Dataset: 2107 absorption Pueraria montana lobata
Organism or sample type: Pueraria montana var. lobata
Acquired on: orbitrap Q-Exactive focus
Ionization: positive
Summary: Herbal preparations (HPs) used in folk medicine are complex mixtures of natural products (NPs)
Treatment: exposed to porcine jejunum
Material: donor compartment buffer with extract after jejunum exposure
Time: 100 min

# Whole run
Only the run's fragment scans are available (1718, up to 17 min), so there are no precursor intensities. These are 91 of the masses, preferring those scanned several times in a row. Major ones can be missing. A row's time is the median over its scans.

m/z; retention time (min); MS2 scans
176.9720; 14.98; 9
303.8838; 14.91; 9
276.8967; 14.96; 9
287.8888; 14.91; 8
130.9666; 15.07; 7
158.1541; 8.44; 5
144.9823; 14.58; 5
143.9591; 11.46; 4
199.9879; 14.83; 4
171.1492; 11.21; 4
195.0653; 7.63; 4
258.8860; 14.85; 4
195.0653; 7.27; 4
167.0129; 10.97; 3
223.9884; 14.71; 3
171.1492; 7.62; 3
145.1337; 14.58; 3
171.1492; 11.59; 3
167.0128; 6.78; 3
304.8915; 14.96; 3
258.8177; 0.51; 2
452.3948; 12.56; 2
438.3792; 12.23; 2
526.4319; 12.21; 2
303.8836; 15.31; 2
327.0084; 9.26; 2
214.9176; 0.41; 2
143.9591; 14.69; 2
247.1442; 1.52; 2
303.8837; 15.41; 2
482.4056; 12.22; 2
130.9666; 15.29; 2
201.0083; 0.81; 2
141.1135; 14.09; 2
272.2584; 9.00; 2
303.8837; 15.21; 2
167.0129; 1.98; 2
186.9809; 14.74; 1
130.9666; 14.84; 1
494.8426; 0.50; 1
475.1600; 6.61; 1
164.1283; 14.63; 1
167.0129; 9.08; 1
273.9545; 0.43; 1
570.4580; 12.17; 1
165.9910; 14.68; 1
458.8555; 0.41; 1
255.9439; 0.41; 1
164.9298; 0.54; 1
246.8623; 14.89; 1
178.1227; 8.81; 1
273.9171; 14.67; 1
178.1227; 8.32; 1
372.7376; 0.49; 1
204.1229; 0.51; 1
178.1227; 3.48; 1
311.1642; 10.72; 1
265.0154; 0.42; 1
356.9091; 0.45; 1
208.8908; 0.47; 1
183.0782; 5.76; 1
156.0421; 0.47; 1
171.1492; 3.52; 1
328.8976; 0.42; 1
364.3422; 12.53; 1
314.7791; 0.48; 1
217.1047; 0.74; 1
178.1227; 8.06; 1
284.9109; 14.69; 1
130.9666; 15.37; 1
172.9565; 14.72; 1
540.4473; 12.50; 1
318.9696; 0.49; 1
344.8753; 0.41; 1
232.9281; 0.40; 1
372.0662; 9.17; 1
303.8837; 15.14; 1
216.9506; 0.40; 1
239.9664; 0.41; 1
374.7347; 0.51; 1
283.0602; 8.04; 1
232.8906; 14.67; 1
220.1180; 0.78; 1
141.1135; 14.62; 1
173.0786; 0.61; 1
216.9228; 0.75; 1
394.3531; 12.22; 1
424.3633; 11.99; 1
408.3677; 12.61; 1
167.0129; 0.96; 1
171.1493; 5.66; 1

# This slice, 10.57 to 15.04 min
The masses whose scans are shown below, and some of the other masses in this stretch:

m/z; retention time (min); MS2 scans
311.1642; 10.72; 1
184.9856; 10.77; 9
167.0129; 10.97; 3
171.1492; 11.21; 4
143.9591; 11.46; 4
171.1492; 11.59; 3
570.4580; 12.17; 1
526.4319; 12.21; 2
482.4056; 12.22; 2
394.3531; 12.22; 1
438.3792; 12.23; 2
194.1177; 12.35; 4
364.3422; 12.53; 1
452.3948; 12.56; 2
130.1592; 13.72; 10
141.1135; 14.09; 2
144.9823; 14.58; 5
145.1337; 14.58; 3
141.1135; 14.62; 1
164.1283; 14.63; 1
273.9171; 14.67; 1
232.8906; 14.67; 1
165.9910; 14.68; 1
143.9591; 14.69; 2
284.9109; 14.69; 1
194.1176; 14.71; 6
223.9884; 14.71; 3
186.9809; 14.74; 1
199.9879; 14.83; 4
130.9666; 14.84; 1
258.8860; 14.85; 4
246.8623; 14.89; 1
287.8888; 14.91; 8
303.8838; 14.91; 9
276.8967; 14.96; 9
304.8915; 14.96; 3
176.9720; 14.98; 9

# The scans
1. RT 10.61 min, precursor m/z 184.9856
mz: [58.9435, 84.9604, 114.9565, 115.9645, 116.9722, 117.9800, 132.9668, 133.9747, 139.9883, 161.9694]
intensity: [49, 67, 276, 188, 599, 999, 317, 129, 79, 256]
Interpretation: Likely inorganic or metal-containing ion.

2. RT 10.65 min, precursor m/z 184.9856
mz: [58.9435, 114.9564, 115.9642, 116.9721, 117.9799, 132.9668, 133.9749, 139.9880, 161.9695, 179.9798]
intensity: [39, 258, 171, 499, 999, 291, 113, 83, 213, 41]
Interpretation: Likely inorganic or metal-containing ion.

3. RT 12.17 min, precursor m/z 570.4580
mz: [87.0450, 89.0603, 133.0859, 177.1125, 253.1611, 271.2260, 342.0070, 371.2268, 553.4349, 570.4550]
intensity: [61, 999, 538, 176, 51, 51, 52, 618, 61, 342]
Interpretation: Ion C29H64NO9+, likely [M+NH4]+ of C29H60O9; structure open. Likely class: Organooxygen compounds.
Structure candidates for C29H60O9 [M+NH4]+, most likely first: CCCCCCCCCCCC(C)OCCOCCOCCOCCOCCOCCOCCOCCO, p=0.26; CCCCCCCCCCCCCOCCOCCOCCOCCOCCOCCOCCOCCO, p=0.14; CCCCCCCCCCC(CC)OCCOCCOCCOCCOCCOCCOCCOCCO (in silico), p=0.04; CCCCCCC(CCCCCC)OCCOCCOCCOCCOCCOCCOCCOCCO (in silico), p=0.03; not listed, p=0.53
Peak formulas, by exact mass: m/z 570.4550 C29H64NO9+ (precursor); m/z 177.1125 C8H17O4+; m/z 133.0859 C6H13O3+; m/z 89.0603 C4H9O2+; m/z 87.0450 C4H7O2+

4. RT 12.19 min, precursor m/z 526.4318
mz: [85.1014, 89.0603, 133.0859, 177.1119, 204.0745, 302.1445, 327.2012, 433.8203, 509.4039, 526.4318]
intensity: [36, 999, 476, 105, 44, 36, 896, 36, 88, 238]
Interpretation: Ion C27H60NO8+, likely [M+NH4]+ of C27H56O8; structure open.
Structure candidates for C27H56O8 [M+NH4]+, most likely first: CCCCCCCCCCCCCOCCOCCOCCOCCOCCOCCOCCO, p=0.19; CCCCCCCCCCCC(C)OCCOCCOCCOCCOCCOCCOCCO (in silico), p=0.10; not listed, p=0.71
Peak formulas, by exact mass: m/z 526.4318 C27H60NO8+ (precursor); m/z 327.2012 C14H31O8+ (C13H29N lost)

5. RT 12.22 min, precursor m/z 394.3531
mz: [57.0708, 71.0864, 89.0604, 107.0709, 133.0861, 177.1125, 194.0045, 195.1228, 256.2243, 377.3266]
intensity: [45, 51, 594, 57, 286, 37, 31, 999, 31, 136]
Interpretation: Ion C21H48NO5+, likely [M+NH4]+ of C21H44O5; structure open. Likely class: Organooxygen compounds.
Peak formulas, by exact mass: m/z 377.3266 C21H45O5+ (NH3 lost); m/z 195.1228 C8H19O5+ (C13H29N lost); m/z 107.0709 C4H11O3+; m/z 71.0864 C5H11+; m/z 57.0708 C4H9+

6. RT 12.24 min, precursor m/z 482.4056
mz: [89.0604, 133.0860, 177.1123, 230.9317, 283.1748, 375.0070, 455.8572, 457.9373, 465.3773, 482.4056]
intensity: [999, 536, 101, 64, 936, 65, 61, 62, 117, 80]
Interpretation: Ion C25H56NO7+, likely [M+NH4]+ of C25H52O7; structure open. Likely class: Organooxygen compounds.
Structure candidates for C25H52O7 [M+NH4]+, most likely first: CCCCCCCCCCCCCOCCOCCOCCOCCOCCOCCO, p=0.28; CCCCCCCCCCCC(C)OCCOCCOCCOCCOCCOCCO (in silico), p=0.06; not listed, p=0.66
Peak formulas, by exact mass: m/z 482.4056 C25H56NO7+ (precursor); m/z 283.1748 C12H27O7+ (C13H29N lost)

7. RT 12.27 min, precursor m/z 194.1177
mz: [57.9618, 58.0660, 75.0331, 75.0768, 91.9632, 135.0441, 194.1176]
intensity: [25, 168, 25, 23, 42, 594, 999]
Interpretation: Ion C11H16NO2+, likely [M+H]+ of C11H15NO2; structure open.
Structure candidates for C11H15NO2 [M+H]+, most likely first: 1,3-Benzodioxolylbutanamine, CCC(N)Cc1ccc2c(c1)OCO2, p=0.14; not listed, p=0.86
Peak formulas, by exact mass: m/z 194.1176 C11H16NO2+ (precursor); m/z 135.0441 C8H7O2+ (C3H9N lost); m/z 58.0660 C3H8N+ (C8H8O2 lost)

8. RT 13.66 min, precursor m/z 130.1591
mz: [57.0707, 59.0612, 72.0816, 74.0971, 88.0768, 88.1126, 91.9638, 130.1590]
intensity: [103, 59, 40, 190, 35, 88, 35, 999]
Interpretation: The ion is C8H20N+. Likely class: Organonitrogen compounds.
Peak formulas, by exact mass: m/z 130.1590 C8H20N+ (precursor); m/z 88.1126 C5H14N+ (C3H6 lost); m/z 74.0971 C4H12N+ (C4H8 lost); m/z 72.0816 C4H10N+ (C4H10 lost); m/z 57.0707 C4H9+ (C4H11N lost)

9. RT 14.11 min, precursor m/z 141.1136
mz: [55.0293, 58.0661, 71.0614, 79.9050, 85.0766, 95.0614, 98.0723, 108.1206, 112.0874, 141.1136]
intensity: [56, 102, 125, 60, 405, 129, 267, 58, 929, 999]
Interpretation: Putatively Methenamine (C6H12N4, [M+H]+): C1N2CN3CN1CN(C2)C3. Compound class: Organoheterocyclic compounds / Triazinanes.
Peak formulas, by exact mass: m/z 141.1136 C6H13N4+ (precursor); m/z 112.0874 C5H10N3+ (CH3N lost); m/z 98.0723 C4H8N3+ (C2H5N lost); m/z 85.0766 C4H9N2+ (C2H4N2 lost); m/z 71.0614 C3H7N2+ (C3H6N2 lost); m/z 58.0661 C3H8N+ (C3H5N3 lost)

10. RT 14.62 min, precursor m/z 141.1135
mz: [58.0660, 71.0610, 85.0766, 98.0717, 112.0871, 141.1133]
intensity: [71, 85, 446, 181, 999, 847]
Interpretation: Methenamine, C6H12N4, [M+H]+, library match (level 2). SMILES C1N2CN3CN1CN(C2)C3. Belongs to Triazinanes.
Peak formulas, by exact mass: m/z 141.1133 C6H13N4+ (precursor); m/z 112.0871 C5H10N3+ (CH3N lost); m/z 98.0717 C4H8N3+ (C2H5N lost); m/z 85.0766 C4H9N2+ (C2H4N2 lost); m/z 71.0610 C3H7N2+ (C3H6N2 lost); m/z 58.0660 C3H8N+ (C3H5N3 lost)

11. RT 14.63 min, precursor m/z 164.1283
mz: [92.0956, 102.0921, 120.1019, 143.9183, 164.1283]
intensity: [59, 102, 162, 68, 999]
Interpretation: Ion C7H18NO3+, likely [M+H]+ of C7H17NO3; structure open.
Structure candidates for C7H18NO3 [M]+, most likely first: tris(2-hydroxyethyl)-methylazanium, C[N+](CCO)(CCO)CCO, p=0.14; not listed, p=0.86
Peak formulas, by exact mass: m/z 164.1283 C7H18NO3+ (precursor); m/z 120.1019 C5H14NO2+ (C2H4O lost); m/z 102.0921 C5H12NO+ (C2H6O2 lost)

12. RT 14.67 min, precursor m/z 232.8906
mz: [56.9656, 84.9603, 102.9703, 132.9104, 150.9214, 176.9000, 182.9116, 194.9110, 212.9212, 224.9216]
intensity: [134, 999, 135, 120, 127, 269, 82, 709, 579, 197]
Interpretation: Likely inorganic or metal-containing ion.

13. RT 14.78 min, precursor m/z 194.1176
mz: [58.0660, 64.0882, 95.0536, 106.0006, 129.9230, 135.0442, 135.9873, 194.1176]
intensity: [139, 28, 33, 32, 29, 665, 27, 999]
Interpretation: Ion C11H16NO2+, likely [M+H]+ of C11H15NO2; structure open.
Peak formulas, by exact mass: m/z 194.1176 C11H16NO2+ (precursor); m/z 135.0442 C8H7O2+ (C3H9N lost); m/z 58.0660 C3H8N+ (C8H8O2 lost)

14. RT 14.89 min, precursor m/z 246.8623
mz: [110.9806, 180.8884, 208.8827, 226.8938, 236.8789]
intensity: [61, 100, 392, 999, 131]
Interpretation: Likely inorganic or metal-containing ion.

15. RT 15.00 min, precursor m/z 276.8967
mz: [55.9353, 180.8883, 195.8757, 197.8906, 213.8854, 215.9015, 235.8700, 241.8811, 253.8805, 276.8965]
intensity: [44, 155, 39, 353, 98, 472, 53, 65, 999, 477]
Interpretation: Likely inorganic or metal-containing ion.

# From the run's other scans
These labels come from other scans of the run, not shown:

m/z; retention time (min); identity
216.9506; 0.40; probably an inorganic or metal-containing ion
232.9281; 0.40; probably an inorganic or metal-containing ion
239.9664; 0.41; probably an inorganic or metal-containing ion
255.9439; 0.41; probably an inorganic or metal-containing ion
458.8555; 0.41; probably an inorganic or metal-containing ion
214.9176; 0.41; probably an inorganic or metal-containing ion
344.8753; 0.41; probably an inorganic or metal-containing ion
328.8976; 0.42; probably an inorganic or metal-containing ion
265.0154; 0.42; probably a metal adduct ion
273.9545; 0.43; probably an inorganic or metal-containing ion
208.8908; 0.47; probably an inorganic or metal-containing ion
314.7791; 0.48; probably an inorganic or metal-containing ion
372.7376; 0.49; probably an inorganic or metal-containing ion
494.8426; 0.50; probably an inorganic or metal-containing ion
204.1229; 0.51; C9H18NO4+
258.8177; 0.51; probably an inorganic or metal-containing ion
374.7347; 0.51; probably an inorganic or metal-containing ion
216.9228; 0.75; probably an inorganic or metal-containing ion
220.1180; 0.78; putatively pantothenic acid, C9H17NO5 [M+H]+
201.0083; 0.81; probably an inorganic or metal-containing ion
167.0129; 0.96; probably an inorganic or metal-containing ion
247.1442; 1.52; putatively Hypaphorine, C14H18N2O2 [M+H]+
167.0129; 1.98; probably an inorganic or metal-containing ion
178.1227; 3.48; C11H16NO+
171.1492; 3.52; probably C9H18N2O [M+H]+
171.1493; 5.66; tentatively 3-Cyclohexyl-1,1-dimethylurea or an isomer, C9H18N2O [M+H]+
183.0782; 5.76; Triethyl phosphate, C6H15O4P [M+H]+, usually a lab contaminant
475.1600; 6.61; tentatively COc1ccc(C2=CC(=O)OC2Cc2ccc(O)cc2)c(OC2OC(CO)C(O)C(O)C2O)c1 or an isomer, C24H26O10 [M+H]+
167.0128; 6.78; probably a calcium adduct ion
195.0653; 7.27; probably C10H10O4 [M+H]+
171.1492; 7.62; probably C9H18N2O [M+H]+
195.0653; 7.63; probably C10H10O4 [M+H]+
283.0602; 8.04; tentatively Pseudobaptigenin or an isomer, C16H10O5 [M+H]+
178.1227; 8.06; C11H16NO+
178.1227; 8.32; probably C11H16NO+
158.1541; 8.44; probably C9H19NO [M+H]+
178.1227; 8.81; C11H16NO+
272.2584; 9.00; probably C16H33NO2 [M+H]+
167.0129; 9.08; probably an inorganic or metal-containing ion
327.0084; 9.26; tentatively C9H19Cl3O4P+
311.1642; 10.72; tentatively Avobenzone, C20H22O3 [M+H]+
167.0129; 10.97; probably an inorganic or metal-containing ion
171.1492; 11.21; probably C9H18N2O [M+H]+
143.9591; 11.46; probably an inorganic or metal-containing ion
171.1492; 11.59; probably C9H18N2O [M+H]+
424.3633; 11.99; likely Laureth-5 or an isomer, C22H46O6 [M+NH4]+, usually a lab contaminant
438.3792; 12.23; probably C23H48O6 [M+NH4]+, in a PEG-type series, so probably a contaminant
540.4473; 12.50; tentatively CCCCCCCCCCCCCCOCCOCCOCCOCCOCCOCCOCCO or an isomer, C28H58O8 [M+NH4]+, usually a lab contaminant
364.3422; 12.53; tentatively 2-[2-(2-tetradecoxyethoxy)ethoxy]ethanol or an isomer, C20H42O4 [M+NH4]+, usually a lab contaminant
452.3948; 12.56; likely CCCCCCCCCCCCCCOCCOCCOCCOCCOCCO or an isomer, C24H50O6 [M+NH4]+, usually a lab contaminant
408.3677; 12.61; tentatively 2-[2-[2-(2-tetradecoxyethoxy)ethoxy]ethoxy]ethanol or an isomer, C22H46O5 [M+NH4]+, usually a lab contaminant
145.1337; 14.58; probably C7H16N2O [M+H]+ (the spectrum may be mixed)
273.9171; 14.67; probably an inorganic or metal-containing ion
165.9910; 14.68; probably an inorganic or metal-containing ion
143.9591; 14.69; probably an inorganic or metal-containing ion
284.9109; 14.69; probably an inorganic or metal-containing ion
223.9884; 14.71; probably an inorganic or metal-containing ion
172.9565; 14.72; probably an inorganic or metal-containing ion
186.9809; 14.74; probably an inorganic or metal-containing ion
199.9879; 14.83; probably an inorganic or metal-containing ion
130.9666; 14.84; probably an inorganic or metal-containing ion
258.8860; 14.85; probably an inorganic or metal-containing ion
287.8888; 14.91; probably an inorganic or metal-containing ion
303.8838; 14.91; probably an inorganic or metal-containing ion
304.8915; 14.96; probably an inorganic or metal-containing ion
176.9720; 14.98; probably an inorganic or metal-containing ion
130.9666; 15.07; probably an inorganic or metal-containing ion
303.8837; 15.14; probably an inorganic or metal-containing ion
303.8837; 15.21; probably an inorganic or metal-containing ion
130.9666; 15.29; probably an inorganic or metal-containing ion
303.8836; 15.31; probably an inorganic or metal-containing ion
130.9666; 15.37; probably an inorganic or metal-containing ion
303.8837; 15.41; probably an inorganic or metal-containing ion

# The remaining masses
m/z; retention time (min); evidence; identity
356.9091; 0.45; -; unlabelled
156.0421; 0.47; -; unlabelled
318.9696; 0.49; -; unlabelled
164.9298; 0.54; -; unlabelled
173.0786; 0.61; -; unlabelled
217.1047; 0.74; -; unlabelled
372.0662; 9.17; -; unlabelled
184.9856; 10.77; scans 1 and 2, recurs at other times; probably an inorganic or metal-containing ion (perhaps background, or a peak's tail)
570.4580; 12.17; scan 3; probably C29H60O9 [M+NH4]+, in a PEG-type series, so probably a contaminant
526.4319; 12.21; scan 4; probably C27H56O8 [M+NH4]+, in a PEG-type series, so probably a contaminant
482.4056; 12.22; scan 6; probably C25H52O7 [M+NH4]+, in a PEG-type series, so probably a contaminant
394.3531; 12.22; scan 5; probably C21H44O5 [M+NH4]+, in a PEG-type series, so probably a contaminant
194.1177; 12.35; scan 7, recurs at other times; probably C11H15NO2 [M+H]+ (perhaps background, or a peak's tail)
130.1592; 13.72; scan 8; C8H20N+
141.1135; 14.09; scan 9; putatively Methenamine, C6H12N4 [M+H]+, usually a lab contaminant
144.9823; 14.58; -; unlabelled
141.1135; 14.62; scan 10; putatively Methenamine, C6H12N4 [M+H]+, usually a lab contaminant
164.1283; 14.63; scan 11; probably C7H17NO3 [M+H]+
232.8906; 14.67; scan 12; probably an inorganic or metal-containing ion
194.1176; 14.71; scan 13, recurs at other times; probably C11H15NO2 [M+H]+ (perhaps background, or a peak's tail)
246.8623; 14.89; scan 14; probably an inorganic or metal-containing ion
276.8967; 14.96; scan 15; probably an inorganic or metal-containing ion